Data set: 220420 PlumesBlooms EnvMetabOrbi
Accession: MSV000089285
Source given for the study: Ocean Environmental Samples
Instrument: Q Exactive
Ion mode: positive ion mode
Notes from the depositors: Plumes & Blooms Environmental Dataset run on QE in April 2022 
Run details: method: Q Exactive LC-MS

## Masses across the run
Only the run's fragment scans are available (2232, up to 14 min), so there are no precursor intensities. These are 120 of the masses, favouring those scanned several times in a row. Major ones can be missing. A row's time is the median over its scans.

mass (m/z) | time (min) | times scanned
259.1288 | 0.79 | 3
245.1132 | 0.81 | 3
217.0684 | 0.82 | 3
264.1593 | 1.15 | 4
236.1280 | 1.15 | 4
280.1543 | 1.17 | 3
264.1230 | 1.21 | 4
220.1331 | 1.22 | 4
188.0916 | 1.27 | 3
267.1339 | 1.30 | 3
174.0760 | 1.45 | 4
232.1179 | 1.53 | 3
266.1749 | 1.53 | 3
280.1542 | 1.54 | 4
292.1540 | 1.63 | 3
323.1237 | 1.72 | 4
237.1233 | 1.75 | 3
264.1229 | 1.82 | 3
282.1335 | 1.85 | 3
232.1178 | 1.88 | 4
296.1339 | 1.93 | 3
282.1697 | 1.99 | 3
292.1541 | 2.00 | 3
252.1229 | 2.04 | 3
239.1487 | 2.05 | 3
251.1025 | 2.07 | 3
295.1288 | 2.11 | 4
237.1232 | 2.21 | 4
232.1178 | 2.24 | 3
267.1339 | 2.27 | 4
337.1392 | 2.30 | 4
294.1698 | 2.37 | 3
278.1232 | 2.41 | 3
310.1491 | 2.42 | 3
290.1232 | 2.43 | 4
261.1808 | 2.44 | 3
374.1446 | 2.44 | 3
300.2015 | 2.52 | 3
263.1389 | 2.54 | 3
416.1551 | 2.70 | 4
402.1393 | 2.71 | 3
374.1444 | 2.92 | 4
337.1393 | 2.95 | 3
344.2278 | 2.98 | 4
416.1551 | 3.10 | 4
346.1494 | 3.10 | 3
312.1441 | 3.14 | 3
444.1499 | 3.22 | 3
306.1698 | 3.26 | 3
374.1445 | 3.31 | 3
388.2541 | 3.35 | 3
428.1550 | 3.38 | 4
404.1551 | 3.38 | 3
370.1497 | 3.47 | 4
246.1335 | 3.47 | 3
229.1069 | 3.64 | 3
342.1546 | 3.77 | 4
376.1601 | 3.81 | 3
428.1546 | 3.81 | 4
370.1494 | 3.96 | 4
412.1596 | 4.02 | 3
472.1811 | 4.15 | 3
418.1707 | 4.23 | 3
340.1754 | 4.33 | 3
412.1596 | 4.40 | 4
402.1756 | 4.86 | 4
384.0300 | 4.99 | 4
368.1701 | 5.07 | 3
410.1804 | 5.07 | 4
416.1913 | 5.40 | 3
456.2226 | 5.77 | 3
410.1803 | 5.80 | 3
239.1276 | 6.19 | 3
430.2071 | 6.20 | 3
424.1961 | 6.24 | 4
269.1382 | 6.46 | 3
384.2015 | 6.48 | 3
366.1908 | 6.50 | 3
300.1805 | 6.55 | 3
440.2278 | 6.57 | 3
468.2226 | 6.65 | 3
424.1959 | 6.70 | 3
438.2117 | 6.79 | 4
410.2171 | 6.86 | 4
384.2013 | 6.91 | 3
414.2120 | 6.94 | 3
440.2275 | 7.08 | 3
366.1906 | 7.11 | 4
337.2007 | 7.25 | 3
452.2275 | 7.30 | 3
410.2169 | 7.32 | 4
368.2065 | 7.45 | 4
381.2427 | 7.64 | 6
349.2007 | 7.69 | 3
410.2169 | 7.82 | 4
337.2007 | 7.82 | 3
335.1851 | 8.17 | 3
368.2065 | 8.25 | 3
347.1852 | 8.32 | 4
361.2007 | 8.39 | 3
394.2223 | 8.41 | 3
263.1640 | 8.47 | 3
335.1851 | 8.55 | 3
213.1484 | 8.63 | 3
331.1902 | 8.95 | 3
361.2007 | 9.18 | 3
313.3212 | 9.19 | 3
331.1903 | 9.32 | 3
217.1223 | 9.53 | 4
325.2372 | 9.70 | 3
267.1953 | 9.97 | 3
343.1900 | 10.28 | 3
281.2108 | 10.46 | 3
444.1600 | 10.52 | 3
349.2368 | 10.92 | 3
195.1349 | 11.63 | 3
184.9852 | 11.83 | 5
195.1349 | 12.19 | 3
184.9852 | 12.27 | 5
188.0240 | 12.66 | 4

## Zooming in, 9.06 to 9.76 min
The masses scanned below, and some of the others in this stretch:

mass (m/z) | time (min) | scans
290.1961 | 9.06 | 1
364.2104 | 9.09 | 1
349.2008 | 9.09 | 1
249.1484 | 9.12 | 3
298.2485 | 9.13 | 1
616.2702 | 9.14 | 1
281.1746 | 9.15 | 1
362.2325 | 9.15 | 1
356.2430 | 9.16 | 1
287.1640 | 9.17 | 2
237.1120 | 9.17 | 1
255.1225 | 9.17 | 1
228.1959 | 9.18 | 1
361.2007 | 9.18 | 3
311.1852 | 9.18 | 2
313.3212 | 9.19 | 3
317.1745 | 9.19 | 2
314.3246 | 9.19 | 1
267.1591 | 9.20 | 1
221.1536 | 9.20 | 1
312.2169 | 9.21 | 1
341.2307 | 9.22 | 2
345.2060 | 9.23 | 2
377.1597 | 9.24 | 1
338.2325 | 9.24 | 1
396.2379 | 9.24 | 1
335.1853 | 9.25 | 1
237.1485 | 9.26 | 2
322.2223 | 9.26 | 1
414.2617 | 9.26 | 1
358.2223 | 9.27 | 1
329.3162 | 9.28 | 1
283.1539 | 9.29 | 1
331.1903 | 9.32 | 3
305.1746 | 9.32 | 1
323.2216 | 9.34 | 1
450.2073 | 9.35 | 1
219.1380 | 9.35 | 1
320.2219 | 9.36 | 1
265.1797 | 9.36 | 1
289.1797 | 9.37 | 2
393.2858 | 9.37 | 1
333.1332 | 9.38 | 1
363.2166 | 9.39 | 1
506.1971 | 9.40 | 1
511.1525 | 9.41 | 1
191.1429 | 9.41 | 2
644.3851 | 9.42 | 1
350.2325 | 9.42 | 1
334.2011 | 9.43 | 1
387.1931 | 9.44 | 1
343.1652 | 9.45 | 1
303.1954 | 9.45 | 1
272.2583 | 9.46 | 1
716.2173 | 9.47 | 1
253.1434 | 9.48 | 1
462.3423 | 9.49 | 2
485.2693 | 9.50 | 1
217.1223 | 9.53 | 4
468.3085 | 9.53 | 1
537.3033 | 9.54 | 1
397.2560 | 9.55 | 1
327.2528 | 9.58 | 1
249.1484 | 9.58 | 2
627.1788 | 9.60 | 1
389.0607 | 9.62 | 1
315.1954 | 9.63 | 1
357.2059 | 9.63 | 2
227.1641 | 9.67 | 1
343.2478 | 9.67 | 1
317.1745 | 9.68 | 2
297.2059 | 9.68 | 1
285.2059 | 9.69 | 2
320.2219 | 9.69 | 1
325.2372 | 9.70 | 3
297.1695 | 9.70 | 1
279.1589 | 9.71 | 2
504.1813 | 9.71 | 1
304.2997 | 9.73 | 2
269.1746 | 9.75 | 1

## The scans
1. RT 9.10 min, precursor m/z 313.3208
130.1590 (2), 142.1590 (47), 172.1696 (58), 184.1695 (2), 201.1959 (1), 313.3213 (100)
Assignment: Fragment formulas: 172.1696 C10H22NO+, 142.1590 C9H20N+. Ion C19H41N2O+, likely [M+H]+ of C19H40N2O; structure open. Confidence 1.00. Likely class: Carboxylic acids and derivatives.
Possible structures for C19H40N2O [M+H]+ (probability): CCCCCCCCNCCC(=O)NCCCCCCCC (in silico), p=10%; not listed, p=90%

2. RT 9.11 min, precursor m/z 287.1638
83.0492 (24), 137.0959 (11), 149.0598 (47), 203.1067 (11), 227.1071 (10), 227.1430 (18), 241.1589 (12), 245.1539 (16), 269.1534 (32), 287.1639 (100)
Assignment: Ion formula C18H23O3+; adduct and structure open. Confidence 1.00.

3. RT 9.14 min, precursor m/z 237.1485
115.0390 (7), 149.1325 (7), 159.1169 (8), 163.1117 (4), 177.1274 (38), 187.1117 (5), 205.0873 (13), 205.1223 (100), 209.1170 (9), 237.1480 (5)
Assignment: Ion C14H21O3+, likely [M+H]+ of C14H20O3; structure open. Confidence 0.90.

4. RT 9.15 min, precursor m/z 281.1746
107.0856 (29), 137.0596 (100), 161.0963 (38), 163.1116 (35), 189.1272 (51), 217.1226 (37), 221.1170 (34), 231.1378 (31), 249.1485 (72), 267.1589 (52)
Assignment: Assigned ions: 249.1485 C15H21O3+, 137.0596 C8H9O2+. Ion formula C16H25O4+; adduct and structure open. Confidence 1.00.

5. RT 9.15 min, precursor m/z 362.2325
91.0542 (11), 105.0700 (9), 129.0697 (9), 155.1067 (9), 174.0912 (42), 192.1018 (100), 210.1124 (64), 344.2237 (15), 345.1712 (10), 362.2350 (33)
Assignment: Fragments: 210.1124 C11H16NO3+, 192.1018 C11H14NO2+, 174.0912 C11H12NO+, 155.1067 C9H15O2+, 129.0697 C10H9+, 91.0542 C7H7+. Ion formula C21H32NO4+; adduct and structure open. Confidence 1.00.

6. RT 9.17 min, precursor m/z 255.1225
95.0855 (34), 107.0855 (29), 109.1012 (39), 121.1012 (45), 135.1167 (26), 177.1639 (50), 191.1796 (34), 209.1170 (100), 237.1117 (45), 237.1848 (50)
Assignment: Ion C13H19O5+, likely [M+H]+ of C13H18O5; structure open. Confidence 0.97.

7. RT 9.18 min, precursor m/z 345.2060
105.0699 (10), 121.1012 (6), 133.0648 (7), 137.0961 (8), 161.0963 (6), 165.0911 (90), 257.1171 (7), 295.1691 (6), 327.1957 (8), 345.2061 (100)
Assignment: Ion formula C21H29O4+; adduct and structure open. Confidence 1.00.

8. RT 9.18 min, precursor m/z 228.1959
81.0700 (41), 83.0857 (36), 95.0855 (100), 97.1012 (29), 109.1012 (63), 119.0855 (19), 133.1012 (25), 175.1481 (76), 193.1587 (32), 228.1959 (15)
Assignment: Assigned product ions: 175.1481 C13H19+, 95.0855 C7H11+. Ion formula C13H26NO2+; adduct and structure open. Confidence 1.00. Likely class: Fatty Acyls.

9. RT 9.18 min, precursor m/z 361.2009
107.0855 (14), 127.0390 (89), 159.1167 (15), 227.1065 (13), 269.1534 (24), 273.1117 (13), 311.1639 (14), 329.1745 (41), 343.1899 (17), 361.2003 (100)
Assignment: Ion formula C21H29O5+; adduct and structure open. Confidence 1.00.

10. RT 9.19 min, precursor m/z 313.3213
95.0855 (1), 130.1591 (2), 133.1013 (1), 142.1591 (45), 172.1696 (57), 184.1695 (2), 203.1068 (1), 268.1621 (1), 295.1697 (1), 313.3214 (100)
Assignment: Peaks explained: 172.1696 C10H22NO+, 142.1591 C9H20N+. Ion C19H41N2O+, likely [M+H]+ of C19H40N2O; structure open. Confidence 1.00. Likely class: Carboxylic acids and derivatives.
Possible structures for C19H40N2O [M+H]+ (probability): CCCCCCCCNCCC(=O)NCCCCCCCC (in silico), p=10%; not listed, p=90%

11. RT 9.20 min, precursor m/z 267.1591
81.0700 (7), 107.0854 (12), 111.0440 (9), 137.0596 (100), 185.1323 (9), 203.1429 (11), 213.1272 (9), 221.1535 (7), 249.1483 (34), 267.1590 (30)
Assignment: Ion formula C15H23O4+; adduct and structure open. Confidence 1.00.

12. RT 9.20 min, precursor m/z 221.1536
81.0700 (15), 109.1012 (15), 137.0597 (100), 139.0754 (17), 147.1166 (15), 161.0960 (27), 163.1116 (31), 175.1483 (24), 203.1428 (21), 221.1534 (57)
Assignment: Ion formula C14H21O2+; adduct and structure open. Confidence 1.00.

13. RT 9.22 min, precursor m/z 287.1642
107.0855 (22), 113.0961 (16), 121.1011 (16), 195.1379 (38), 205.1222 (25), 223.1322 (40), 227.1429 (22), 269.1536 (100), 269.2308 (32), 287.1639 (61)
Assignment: Assigned product ions: 269.1536 C18H21O2+, 223.1322 C13H19O3+, 205.1222 C13H17O2+, 195.1379 C12H19O2+. Ion formula C18H23O3+; adduct and structure open. Confidence 1.00.

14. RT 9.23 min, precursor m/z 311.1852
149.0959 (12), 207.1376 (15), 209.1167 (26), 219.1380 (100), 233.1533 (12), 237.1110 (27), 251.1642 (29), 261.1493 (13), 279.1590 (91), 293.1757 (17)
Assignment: Fragment formulas: 279.1590 C16H23O4+, 251.1642 C15H23O3+, 219.1380 C14H19O2+. Ion formula C17H27O5+; adduct and structure open. Confidence 1.00.

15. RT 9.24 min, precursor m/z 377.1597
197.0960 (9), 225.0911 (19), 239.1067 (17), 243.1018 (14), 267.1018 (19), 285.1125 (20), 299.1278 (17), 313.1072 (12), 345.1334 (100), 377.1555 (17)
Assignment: Ion C20H25O7+, likely [M+H]+ of C20H24O7; structure open. Confidence 0.92.

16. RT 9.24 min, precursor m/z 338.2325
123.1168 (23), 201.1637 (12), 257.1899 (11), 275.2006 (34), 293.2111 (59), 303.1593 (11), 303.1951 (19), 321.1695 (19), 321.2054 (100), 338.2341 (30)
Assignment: Assigned product ions: 321.2054 C19H29O4+, 293.2111 C18H29O3+, 275.2006 C18H27O2+, 123.1168 C9H15+. Ion C19H32NO4+, likely [M+NH4]+ of C19H28O4; structure open. Confidence 0.96.

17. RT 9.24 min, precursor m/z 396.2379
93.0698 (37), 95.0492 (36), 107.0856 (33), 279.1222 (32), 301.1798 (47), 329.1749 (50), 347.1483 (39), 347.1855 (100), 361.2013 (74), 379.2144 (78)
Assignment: Fragment formulas: 361.2013 C21H29O5+, 347.1855 C20H27O5+, 329.1749 C20H25O4+, 301.1798 C19H25O3+, 95.0492 C6H7O+, 93.0698 C7H9+. Ion C21H34NO6+, likely [M+NH4]+ of C21H30O6; structure open. Confidence 0.94.

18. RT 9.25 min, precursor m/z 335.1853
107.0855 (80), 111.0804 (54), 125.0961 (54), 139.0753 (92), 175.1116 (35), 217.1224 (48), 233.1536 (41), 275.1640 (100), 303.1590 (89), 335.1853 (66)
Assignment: Ion formula C19H27O5+; adduct and structure open. Confidence 1.00.

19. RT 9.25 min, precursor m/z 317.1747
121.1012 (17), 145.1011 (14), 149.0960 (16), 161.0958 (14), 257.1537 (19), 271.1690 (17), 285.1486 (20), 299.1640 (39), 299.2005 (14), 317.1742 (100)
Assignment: Fragment formulas: 299.1640 C19H23O3+, 285.1486 C18H21O3+. Ion formula C19H25O4+; adduct and structure open. Confidence 0.99.

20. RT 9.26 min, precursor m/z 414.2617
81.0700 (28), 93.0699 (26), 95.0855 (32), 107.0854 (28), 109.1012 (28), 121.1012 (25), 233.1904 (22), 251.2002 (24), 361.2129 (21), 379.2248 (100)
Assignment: Neutral losses: H2O + NH3 to 379.2248. By mass alone: 109.1012 C8H13+, 107.0854 C8H11+, 95.0855 C7H11+, 93.0699 C7H9+, 81.0700 C6H9+. No formula scored well. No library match.

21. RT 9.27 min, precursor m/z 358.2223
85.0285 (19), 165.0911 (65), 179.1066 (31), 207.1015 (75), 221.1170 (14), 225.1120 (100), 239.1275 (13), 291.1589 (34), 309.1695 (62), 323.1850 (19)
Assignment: Fragments: 309.1695 C17H25O5+, 291.1589 C17H23O4+, 225.1120 C12H17O4+, 165.0911 C10H13O2+. Ion C18H32NO6+, likely [M+NH4]+ of C18H28O6; structure open. Confidence 0.98.

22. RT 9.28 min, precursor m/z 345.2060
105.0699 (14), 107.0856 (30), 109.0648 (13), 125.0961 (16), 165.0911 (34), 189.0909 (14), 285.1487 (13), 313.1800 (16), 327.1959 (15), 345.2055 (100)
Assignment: Assigned product ions: 313.1800 C20H25O3+, 165.0911 C10H13O2+, 125.0961 C8H13O+, 107.0856 C8H11+. Ion formula C21H29O4+; adduct and structure open. Confidence 1.00.

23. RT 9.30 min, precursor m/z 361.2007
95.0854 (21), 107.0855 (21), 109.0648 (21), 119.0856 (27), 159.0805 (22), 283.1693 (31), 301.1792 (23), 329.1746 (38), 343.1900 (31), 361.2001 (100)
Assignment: Comes out with scan 17, and together they fit one molecule, C21H30O6, as [M+NH4]+ there and [M+H-H2O]+ here. The ion is then C21H29O5+.

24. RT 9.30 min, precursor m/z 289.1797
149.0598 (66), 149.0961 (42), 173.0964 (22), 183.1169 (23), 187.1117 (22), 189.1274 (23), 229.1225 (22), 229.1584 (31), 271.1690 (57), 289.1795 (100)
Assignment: Ion formula C18H25O3+; adduct and structure open. Confidence 1.00.

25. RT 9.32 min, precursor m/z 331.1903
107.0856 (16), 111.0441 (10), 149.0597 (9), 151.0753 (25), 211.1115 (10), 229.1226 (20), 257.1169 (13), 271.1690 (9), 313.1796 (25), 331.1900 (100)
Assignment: Assigned product ions: 313.1796 C20H25O3+, 151.0753 C9H11O2+. Ion formula C20H27O4+; adduct and structure open. Confidence 1.00.

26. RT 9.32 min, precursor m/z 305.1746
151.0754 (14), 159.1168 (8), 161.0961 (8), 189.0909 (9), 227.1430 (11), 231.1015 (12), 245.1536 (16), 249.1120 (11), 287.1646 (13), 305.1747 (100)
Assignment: Ion formula C18H25O4+; adduct and structure open. Confidence 1.00.

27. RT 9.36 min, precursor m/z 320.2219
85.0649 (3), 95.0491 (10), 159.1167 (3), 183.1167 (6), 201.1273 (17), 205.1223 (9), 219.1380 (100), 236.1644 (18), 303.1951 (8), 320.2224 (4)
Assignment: Assigned product ions: 236.1644 C14H22NO2+, 219.1380 C14H19O2+, 201.1273 C14H17O+. Ion formula C19H30NO3+; adduct and structure open. Confidence 0.99.

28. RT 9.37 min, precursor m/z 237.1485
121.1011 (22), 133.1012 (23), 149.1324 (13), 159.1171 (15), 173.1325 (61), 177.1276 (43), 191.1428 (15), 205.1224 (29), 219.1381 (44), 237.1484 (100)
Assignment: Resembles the [M+H]+ spectrum of Damsin (C=C1C(=O)OC2C1CCC(C)C1CCC(=O)C12C, m/z 249.1485); the precursor differs by -C. Formula C14H20O3, [M+H]+. The link is tentative.

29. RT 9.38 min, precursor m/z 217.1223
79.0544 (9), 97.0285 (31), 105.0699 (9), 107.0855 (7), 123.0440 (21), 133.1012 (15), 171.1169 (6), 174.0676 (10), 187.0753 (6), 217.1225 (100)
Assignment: Ion formula C14H17O2+; adduct and structure open. Confidence 1.00.

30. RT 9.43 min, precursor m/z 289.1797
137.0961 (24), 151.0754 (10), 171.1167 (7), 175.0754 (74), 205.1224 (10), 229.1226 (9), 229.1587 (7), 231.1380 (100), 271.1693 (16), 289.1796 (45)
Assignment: Assigned ions: 231.1380 C15H19O2+, 175.0754 C11H11O2+. Ion formula C18H25O3+; adduct and structure open. Confidence 1.00.

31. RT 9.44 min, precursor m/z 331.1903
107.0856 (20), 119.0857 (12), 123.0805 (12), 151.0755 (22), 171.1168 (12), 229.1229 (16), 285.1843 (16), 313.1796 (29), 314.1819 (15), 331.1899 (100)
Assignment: Peaks explained: 313.1796 C20H25O3+, 285.1843 C19H25O2+, 229.1229 C15H17O2+, 151.0755 C9H11O2+, 119.0857 C9H11+, 107.0856 C8H11+. Ion formula C20H27O4+; adduct and structure open. Confidence 1.00.

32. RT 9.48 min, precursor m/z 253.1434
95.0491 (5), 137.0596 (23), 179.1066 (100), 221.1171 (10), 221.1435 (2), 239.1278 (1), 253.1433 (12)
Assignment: Fragment formulas: 221.1171 C13H17O3+, 179.1066 C11H15O2+, 137.0596 C8H9O2+. Ion C14H21O4+, likely [M+H]+ of C14H20O4; structure open. Confidence 0.90.

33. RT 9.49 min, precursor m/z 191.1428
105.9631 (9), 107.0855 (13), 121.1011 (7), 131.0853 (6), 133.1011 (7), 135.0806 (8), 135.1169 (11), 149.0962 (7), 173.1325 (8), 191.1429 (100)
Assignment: Ion formula C13H19O+; adduct and structure open. Confidence 1.00.

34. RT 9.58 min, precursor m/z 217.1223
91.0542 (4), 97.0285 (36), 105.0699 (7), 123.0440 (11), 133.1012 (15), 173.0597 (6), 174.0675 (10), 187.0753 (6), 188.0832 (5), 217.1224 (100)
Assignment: Ion formula C14H17O2+; adduct and structure open. Confidence 1.00.

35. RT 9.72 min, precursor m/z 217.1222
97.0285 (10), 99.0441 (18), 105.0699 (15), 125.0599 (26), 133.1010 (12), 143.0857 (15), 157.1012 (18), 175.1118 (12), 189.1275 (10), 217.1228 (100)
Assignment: Fragments: 157.1012 C12H13+, 125.0599 C7H9O2+, 99.0441 C5H7O2+. Ion formula C14H17O2+; adduct and structure open. Confidence 1.00.

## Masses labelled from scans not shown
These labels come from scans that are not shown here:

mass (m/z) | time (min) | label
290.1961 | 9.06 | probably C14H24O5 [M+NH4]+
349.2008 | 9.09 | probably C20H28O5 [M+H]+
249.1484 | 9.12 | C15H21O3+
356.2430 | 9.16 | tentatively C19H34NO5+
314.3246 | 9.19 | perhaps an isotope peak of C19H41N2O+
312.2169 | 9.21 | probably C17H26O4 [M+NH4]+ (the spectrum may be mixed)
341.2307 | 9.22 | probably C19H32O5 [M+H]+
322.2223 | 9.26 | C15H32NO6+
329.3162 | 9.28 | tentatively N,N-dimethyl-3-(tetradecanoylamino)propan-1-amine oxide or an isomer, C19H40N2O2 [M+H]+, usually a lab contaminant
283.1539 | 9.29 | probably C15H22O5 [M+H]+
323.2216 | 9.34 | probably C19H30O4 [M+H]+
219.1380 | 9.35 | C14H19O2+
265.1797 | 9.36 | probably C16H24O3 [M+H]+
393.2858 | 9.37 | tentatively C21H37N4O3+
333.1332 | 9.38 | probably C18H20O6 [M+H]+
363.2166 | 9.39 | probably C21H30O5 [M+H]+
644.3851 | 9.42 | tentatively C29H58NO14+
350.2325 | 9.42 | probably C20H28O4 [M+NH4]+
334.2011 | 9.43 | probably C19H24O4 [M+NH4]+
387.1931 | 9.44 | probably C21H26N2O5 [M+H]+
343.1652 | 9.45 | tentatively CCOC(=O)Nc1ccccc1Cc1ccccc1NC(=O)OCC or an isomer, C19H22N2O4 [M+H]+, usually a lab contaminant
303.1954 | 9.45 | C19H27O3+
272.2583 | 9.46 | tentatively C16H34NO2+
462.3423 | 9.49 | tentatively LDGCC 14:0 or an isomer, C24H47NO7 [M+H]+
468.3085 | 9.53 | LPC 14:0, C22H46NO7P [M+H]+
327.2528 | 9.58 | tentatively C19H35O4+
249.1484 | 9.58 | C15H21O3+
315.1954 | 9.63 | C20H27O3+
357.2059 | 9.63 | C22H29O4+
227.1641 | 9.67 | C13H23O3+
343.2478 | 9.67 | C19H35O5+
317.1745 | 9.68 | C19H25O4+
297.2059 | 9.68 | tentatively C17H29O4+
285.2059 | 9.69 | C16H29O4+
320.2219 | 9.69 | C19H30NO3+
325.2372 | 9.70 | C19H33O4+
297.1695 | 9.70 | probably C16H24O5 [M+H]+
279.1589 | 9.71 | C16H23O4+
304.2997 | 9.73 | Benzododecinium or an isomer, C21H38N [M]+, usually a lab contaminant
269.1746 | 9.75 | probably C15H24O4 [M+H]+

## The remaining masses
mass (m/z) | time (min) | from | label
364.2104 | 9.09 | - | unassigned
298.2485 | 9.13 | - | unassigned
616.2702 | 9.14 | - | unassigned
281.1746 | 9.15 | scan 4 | C16H25O4+
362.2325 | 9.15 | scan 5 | C21H32NO4+
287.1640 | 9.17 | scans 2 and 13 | C18H23O3+
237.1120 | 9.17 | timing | probably [M+H-H2O]+ of the molecule that gives 255.1225 (C13H18O5)
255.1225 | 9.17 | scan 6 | probably C13H18O5 [M+H]+
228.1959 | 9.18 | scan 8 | C13H26NO2+
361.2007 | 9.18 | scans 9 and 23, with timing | probably [M+H-H2O]+ of the molecule that gives 396.2379 (C21H30O6)
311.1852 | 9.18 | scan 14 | C17H27O5+
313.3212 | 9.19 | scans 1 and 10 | probably C19H40N2O [M+H]+
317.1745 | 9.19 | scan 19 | C19H25O4+
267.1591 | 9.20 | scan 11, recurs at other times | C15H23O4+ (perhaps background, or a peak's tail)
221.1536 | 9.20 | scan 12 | C14H21O2+
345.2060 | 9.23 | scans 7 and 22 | C21H29O4+
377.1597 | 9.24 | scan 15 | probably C20H24O7 [M+H]+
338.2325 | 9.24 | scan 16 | probably C19H28O4 [M+NH4]+
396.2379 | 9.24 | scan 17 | probably C21H30O6 [M+NH4]+
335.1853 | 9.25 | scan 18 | C19H27O5+
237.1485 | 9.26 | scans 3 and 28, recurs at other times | probably C14H20O3 [M+H]+ (perhaps background, or a peak's tail)
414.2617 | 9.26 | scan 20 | unassigned
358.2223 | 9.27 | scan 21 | probably C18H28O6 [M+NH4]+
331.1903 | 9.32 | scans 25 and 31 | C20H27O4+
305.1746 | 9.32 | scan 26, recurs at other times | C18H25O4+ (perhaps background, or a peak's tail)
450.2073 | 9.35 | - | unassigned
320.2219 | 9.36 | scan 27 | C19H30NO3+
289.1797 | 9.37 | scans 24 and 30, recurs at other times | C18H25O3+ (perhaps background, or a peak's tail)
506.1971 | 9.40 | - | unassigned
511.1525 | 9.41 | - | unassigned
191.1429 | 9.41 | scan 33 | C13H19O+
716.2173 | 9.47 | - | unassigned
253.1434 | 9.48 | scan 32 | probably C14H20O4 [M+H]+
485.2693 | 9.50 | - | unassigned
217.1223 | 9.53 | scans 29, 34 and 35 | C14H17O2+
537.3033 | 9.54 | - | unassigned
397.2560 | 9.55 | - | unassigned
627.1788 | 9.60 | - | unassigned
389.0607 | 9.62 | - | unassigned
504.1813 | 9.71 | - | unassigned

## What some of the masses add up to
- At 9.17 min, 2 masses probably come from one molecule, C13H18O5: 255.1225 [M+H]+ and 237.1120 [M+H-H2O]+.
- At 9.24 min, 2 masses probably come from one molecule, C21H30O6: 396.2379 [M+NH4]+ and 361.2007 [M+H-H2O]+.